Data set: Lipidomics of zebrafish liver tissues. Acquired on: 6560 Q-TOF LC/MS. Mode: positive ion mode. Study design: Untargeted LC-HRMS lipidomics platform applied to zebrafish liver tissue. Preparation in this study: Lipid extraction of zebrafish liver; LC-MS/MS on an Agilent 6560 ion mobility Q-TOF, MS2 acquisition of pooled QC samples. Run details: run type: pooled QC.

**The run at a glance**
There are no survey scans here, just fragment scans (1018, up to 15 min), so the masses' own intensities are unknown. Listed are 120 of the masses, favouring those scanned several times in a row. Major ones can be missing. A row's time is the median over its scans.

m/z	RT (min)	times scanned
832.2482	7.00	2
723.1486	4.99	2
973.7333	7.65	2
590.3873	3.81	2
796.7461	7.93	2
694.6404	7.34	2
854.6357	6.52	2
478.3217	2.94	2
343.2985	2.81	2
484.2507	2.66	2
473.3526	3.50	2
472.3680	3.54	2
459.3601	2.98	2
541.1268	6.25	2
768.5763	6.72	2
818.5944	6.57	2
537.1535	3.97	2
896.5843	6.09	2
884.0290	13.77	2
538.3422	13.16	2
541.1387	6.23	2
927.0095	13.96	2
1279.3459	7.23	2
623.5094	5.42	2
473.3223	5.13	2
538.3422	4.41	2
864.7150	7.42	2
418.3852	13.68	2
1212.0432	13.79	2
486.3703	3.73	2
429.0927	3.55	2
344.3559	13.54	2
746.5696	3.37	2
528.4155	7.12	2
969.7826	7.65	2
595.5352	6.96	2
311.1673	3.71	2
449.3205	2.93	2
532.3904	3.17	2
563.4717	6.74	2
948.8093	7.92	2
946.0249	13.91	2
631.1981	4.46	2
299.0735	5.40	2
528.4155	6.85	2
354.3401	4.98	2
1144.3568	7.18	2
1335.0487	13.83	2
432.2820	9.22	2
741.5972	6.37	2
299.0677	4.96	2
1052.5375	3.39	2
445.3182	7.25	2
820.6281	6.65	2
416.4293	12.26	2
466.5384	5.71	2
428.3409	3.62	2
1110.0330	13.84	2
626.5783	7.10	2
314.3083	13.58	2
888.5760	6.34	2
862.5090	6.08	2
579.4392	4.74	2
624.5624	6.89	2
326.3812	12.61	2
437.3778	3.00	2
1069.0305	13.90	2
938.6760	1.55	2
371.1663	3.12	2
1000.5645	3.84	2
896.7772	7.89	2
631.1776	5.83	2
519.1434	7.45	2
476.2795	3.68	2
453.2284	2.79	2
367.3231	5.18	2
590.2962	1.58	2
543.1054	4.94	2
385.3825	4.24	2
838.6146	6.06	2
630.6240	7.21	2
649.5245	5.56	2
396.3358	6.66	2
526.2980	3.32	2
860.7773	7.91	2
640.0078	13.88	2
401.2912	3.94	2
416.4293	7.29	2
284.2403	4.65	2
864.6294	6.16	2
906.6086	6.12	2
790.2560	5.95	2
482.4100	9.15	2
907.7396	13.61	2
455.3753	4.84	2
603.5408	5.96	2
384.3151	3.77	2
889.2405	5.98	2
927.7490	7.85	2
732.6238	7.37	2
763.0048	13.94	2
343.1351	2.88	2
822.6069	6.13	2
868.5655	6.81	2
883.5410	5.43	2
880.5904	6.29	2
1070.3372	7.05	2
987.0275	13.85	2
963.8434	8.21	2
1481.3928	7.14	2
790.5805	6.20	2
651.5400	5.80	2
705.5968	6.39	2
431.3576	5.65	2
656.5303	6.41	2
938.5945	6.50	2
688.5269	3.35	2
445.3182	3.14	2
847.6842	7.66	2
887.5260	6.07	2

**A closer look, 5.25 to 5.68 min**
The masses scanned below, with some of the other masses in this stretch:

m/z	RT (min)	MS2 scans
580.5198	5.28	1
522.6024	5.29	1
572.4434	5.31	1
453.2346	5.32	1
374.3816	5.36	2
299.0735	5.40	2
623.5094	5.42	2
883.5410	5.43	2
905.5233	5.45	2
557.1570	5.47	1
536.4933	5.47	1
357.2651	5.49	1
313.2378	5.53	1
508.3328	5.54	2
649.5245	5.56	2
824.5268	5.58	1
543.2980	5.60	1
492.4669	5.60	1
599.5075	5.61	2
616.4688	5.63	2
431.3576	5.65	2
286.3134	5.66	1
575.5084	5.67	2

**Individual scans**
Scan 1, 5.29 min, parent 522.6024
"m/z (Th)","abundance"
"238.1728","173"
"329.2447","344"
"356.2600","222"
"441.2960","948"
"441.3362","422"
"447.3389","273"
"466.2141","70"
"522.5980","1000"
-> Tentative composition C36H76N+. Much of the strong signal is not assigned to this ion.

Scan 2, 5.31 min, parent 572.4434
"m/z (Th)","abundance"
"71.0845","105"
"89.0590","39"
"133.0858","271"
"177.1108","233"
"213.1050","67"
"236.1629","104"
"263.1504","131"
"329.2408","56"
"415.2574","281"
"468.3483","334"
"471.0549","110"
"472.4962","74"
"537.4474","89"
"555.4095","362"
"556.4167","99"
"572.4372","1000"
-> Tentative composition C28H62NO10+. Confidence 0.74.
Fragment ions: 71.0845: C5H11+; 89.0590: C4H9O2+; 133.0858: C6H13O3+; 177.1108: C8H17O4+; 236.1629: C14H22NO2+; 263.1504: C12H23O6+; 555.4095: C28H59O10+ (loss of NH3); 572.4372: C28H62NO10+ precursor

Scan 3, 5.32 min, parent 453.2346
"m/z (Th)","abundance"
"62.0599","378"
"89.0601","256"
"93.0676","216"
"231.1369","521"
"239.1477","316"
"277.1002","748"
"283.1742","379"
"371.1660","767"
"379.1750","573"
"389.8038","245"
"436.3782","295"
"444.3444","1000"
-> Fragments with one fitting formula: 89.0601 C4H9O2+, 62.0599 C2H8NO+. Often a marker: 89.0601 (polyethylene glycol unit); isomers are possible.

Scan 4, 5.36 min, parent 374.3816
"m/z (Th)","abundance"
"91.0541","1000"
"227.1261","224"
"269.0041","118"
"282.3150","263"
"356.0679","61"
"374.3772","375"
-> C26H48N+; most likely C26H48N as [M]+. No structure assigned. Confidence 0.74.
Ranked candidates: benzyl-heptadecyl-dimethylazanium, CCCCCCCCCCCCCCCCC[N+](C)(C)Cc1ccccc1 as [M]+, p=0.34; N-benzylnonadecan-2-amine, CCCCCCCCCCCCCCCCCC(C)NCc1ccccc1 as [M+H]+, p=0.08; N-benzyl-N-methyloctadecan-1-amine, CCCCCCCCCCCCCCCCCCN(C)Cc1ccccc1 as [M+H]+, p=0.08; N-benzylnonadecan-1-amine, CCCCCCCCCCCCCCCCCCCNCc1ccccc1 as [M+H]+ (in silico), p=0.04; none of these, p=0.46
Fragment ions: 91.0541: C7H7+; 282.3150: C19H40N+ (loss of C7H8); 374.3772: C26H48N+ precursor

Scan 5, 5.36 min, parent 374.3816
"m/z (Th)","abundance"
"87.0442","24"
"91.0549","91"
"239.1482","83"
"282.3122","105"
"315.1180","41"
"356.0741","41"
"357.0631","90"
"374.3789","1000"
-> Ion formula C26H48N+; adduct and structure open.

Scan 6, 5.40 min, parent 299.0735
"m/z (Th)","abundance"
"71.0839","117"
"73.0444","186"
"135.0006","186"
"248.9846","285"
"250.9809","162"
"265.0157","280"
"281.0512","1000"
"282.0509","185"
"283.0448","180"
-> Likely siloxane background ion. A better scan would help confirm this. Confidence 0.93.

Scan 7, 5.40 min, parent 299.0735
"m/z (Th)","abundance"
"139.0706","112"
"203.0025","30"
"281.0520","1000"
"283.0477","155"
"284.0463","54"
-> Likely siloxane background ion. Confidence 0.95.

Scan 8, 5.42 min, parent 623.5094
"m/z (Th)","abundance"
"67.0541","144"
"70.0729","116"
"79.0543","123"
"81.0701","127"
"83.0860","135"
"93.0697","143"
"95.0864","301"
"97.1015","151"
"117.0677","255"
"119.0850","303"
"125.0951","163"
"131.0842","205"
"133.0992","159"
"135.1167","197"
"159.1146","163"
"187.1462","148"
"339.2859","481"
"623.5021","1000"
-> Tentative composition C41H67O4+. A better scan would help confirm this. Confidence 0.68.
Fragment ions: 67.0541: C5H7+; 79.0543: C6H7+; 81.0701: C6H9+; 83.0860: C6H11+; 93.0697: C7H9+; 95.0864: C7H11+; 97.1015: C7H13+; 119.0850: C9H11+; 125.0951: C8H13O+; 135.1167: C10H15+; 623.5021: C41H67O4+ precursor

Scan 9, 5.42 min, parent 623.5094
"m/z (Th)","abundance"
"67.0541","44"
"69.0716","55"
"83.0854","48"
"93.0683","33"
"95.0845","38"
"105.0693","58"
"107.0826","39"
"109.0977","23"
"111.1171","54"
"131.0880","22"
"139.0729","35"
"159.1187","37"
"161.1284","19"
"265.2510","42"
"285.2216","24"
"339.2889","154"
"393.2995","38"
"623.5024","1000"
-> Tentative composition C41H67O4+. A better scan would help confirm this. Confidence 0.68.
Fragment ions: 67.0541: C5H7+; 83.0854: C6H11+; 95.0845: C7H11+; 105.0693: C8H9+; 111.1171: C8H15+; 265.2510: C18H33O+; 285.2216: C20H29O+; 339.2889: C21H39O3+; 393.2995: C24H41O4+; 623.5024: C41H67O4+ precursor

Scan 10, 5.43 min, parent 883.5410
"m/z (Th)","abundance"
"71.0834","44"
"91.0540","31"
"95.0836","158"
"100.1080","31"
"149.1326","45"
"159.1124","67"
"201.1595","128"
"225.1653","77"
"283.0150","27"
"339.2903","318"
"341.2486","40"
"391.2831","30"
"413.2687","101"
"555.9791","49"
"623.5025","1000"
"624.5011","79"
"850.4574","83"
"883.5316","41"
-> C47H80O13P+; most likely C47H79O13P as [M+H]+. No structure assigned. Confidence 0.90.
Fragment ions: 149.1326: C11H17+; 339.2903: C21H39O3+; 413.2687: C26H37O4+; 883.5316: C47H80O13P+ precursor

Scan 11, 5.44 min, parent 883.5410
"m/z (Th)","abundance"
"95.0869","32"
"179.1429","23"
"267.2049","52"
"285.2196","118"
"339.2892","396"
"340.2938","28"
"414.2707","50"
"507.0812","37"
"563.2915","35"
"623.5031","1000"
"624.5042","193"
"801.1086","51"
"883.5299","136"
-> C47H80O13P+; most likely C47H79O13P as [M+H]+. No structure assigned. Confidence 0.93.
Fragment ions: 285.2196: C20H29O+; 339.2892: C21H39O3+; 883.5299: C47H80O13P+ precursor

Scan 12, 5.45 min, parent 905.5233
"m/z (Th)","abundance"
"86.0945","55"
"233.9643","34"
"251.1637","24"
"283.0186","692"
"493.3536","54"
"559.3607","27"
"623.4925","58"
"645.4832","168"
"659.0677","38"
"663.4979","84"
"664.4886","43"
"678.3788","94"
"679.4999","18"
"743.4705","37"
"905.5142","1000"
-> Appears at about the same time as scan 10, and the two masses fit one molecule, C47H79O13P, as [M+H]+ there and [M+Na]+ here. [M+Na]+ of PI 38:6, C47H79O13P. Confidence 0.93.
Fragment ions: 283.0186: C6H13NaO9P+; 905.5142: C47H79NaO13P+ precursor

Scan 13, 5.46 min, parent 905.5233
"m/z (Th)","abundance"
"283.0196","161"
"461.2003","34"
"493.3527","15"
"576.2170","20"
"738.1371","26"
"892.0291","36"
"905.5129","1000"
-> Comes out with scan 10, and the two masses fit one molecule, C47H79O13P, as [M+H]+ there and [M+Na]+ here. Probably PI 38:6, C47H79O13P, as [M+Na]+. Confidence 0.75.

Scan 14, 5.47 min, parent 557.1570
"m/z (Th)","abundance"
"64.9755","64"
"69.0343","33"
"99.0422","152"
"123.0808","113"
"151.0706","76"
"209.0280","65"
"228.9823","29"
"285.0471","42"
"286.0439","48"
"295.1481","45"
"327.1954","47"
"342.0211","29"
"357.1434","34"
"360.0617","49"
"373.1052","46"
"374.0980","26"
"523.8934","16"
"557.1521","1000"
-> Fragments with one fitting formula: 123.0808 C8H11O+, 69.0343 C4H5O+.

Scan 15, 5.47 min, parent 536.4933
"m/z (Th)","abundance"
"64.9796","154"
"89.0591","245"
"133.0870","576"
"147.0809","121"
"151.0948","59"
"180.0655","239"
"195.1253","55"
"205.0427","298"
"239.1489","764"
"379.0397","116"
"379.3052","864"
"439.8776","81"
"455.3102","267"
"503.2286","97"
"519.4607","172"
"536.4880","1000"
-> C30H66NO6+; most likely C30H62O6 as [M+NH4]+. No structure assigned. A better scan would help confirm this. Confidence 0.73.
Ranked candidates for C30H62O6 [M+NH4]+: CCCCCCCCCCOCCOCCOCCOCCOCCOCCCCCCCCCC, p=0.18; CCCCCCCCCCCCCCCCCCCCOCCOCCOCCOCCOCCO (in silico), p=0.07; none of these, p=0.75
Fragment ions: 147.0809: C10H11O+; 239.1489: C10H23O6+; 379.3052: C20H43O6+; 519.4607: C30H63O6+ (loss of NH3); 536.4880: C30H66NO6+ precursor

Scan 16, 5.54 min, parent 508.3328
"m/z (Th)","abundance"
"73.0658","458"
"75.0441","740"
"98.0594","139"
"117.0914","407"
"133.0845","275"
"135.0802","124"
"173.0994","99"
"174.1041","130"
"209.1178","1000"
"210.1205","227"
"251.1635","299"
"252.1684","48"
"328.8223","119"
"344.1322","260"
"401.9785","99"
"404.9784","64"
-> C28H46NO7+; most likely C28H42O7 as [M+NH4]+. No structure assigned. A better scan would help confirm this. Confidence 0.82.
Fragment ions: 73.0658: C4H9O+; 75.0441: C3H7O2+; 117.0914: C6H13O2+; 135.0802: C9H11O+; 174.1041: C12H14O+•; 209.1178: C12H17O3+; 251.1635: C15H23O3+

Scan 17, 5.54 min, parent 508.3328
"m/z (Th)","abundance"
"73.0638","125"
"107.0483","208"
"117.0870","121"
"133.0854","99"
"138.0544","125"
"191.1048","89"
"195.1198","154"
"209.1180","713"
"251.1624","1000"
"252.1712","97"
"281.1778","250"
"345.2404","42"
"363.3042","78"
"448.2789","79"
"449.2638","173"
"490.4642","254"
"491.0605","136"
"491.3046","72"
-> C28H46NO7+; most likely C28H42O7 as [M+NH4]+. No structure assigned. Confidence 0.85. Likely class: Benzene and substituted derivatives. A better scan would help confirm this.
Fragment ions: 73.0638: C4H9O+; 107.0483: C7H7O+; 209.1180: C12H17O3+; 251.1624: C15H23O3+; 345.2404: C22H33O3+; 363.3042: C27H39+

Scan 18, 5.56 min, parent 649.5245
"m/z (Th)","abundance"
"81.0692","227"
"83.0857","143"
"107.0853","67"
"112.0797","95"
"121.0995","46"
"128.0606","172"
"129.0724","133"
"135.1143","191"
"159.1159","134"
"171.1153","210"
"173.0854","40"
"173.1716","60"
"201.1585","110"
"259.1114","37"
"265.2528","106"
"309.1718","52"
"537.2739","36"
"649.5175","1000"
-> Fragments with one fitting formula: 107.0853 C8H11+, 83.0857 C6H11+, 81.0692 C6H9+.

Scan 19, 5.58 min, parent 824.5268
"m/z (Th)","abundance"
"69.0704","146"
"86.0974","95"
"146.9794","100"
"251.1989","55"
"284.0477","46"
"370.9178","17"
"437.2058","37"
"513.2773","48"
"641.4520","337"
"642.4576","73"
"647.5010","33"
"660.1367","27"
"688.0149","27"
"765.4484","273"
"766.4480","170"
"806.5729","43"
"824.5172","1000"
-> C46H76NNaO8P+; most likely C46H76NO8P as [M+Na]+. No structure assigned. Confidence 0.90.
Fragment ions: 69.0704: C5H9+; 86.0974: C5H12N+; 513.2773: C30H42O5P+; 765.4484: C43H67NaO8P+ (loss of C3H9N); 824.5172: C46H76NNaO8P+ precursor

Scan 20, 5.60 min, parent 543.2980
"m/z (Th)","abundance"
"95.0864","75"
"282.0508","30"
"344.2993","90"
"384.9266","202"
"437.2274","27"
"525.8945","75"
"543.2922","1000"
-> Tentative composition C29H44NaO8+. This ion alone may not settle the call.

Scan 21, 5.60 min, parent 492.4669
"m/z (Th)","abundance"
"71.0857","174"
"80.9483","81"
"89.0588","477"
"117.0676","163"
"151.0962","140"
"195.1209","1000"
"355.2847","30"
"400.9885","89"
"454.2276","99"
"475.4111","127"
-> Fragments with one fitting formula: 89.0588 C4H9O2+, 71.0857 C5H11+. Often a marker: 89.0588 (polyethylene glycol unit); isomers are possible.

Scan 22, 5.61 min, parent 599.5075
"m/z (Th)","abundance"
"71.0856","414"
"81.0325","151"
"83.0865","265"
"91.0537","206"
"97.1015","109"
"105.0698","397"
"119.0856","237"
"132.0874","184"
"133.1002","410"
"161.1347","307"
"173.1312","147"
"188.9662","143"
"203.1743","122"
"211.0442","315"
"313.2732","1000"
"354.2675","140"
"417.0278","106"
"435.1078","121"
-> Tentative composition C39H67O4+. A better scan would help confirm this. Confidence 0.85.
Fragment ions: 71.0856: C5H11+; 81.0325: C5H5O+; 83.0865: C6H11+; 91.0537: C7H7+; 97.1015: C7H13+; 105.0698: C8H9+; 119.0856: C9H11+; 133.1002: C10H13+; 173.1312: C13H17+; 313.2732: C19H37O3+

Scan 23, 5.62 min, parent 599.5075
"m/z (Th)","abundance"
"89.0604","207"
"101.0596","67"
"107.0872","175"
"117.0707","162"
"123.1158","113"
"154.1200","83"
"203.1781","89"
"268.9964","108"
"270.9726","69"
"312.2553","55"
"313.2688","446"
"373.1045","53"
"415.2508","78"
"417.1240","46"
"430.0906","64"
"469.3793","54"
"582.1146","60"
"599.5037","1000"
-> Tentative composition C39H67O4+. A better scan would help confirm this.

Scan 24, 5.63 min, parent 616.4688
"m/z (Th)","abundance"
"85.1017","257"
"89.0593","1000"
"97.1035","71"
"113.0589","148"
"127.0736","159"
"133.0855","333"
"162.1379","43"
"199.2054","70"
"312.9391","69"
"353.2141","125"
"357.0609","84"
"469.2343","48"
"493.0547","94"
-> [M+NH4]+ of C30H62O11; a weak lead is CCCCCCCCCCOCCOCCOCCOCCOCCOCCOCCOCCOCCOCCO or something close to it. Confidence 0.52. Likely class: Organooxygen compounds.
Ranked candidates for C30H62O11 [M+NH4]+: CCCCCCCCCCOCCOCCOCCOCCOCCOCCOCCOCCOCCOCCO, p=0.34; none of these, p=0.66
Fragment ions: 85.1017: C6H13+; 89.0593: C4H9O2+; 113.0589: C6H9O2+; 133.0855: C6H13O3+; 199.2054: C13H27O+

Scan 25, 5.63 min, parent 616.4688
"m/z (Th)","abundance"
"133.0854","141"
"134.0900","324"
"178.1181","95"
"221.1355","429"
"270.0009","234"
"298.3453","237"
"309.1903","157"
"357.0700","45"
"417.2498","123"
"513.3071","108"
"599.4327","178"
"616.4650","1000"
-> Ion formula C30H66NO11+; adduct and structure open. A better scan would help confirm this.

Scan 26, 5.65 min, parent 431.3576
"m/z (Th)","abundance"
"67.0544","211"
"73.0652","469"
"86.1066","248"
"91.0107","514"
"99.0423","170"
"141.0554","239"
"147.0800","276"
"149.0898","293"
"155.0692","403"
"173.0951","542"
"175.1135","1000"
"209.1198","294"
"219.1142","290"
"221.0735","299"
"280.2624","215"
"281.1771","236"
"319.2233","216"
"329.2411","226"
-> Fragments with one fitting formula: 141.0554 C7H9O3+, 73.0652 C4H9O+, 67.0544 C5H7+.

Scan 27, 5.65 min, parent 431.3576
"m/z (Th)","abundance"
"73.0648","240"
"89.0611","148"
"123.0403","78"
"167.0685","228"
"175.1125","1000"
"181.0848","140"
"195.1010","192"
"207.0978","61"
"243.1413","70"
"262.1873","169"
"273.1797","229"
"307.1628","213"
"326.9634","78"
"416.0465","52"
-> Candidate ion formulas, none certain: C28H47O3+ 0.26.

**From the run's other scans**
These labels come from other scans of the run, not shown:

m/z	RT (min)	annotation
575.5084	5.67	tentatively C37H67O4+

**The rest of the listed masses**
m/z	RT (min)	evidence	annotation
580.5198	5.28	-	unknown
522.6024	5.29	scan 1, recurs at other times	tentatively C36H76N+ (the spectrum may be mixed) (perhaps background, or a peak's tail)
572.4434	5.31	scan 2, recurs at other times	tentatively C28H62NO10+ (perhaps background, or a peak's tail)
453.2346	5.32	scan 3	unknown
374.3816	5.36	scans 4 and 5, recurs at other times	probably C26H48N [M]+ (perhaps background, or a peak's tail)
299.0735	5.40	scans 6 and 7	probably a siloxane background ion
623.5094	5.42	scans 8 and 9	tentatively C41H67O4+
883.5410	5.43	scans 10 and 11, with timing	probably [M+H]+ of the molecule that gives 905.5233 (PI 38:6)
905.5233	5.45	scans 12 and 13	PI 38:6, C47H79O13P [M+Na]+
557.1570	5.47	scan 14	unknown
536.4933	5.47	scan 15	probably C30H62O6 [M+NH4]+
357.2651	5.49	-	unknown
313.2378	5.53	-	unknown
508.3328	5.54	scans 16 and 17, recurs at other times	probably C28H42O7 [M+NH4]+ (perhaps background, or a peak's tail)
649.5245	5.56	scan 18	unknown
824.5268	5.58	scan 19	probably C46H76NO8P [M+Na]+
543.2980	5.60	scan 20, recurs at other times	tentatively C29H44NaO8+ (perhaps background, or a peak's tail)
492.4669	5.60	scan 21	unknown
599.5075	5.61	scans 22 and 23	tentatively C39H67O4+
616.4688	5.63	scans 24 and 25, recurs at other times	tentatively CCCCCCCCCCOCCOCCOCCOCCOCCOCCOCCOCCOCCOCCO or an isomer, C30H62O11 [M+NH4]+, usually a lab contaminant (perhaps background, or a peak's tail)
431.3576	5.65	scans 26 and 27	unknown
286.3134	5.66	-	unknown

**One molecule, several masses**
- At 5.45 min, 2 masses probably come from one molecule, PI 38:6 (C47H79O13P): 905.5233 [M+Na]+ and 883.5410 [M+H]+.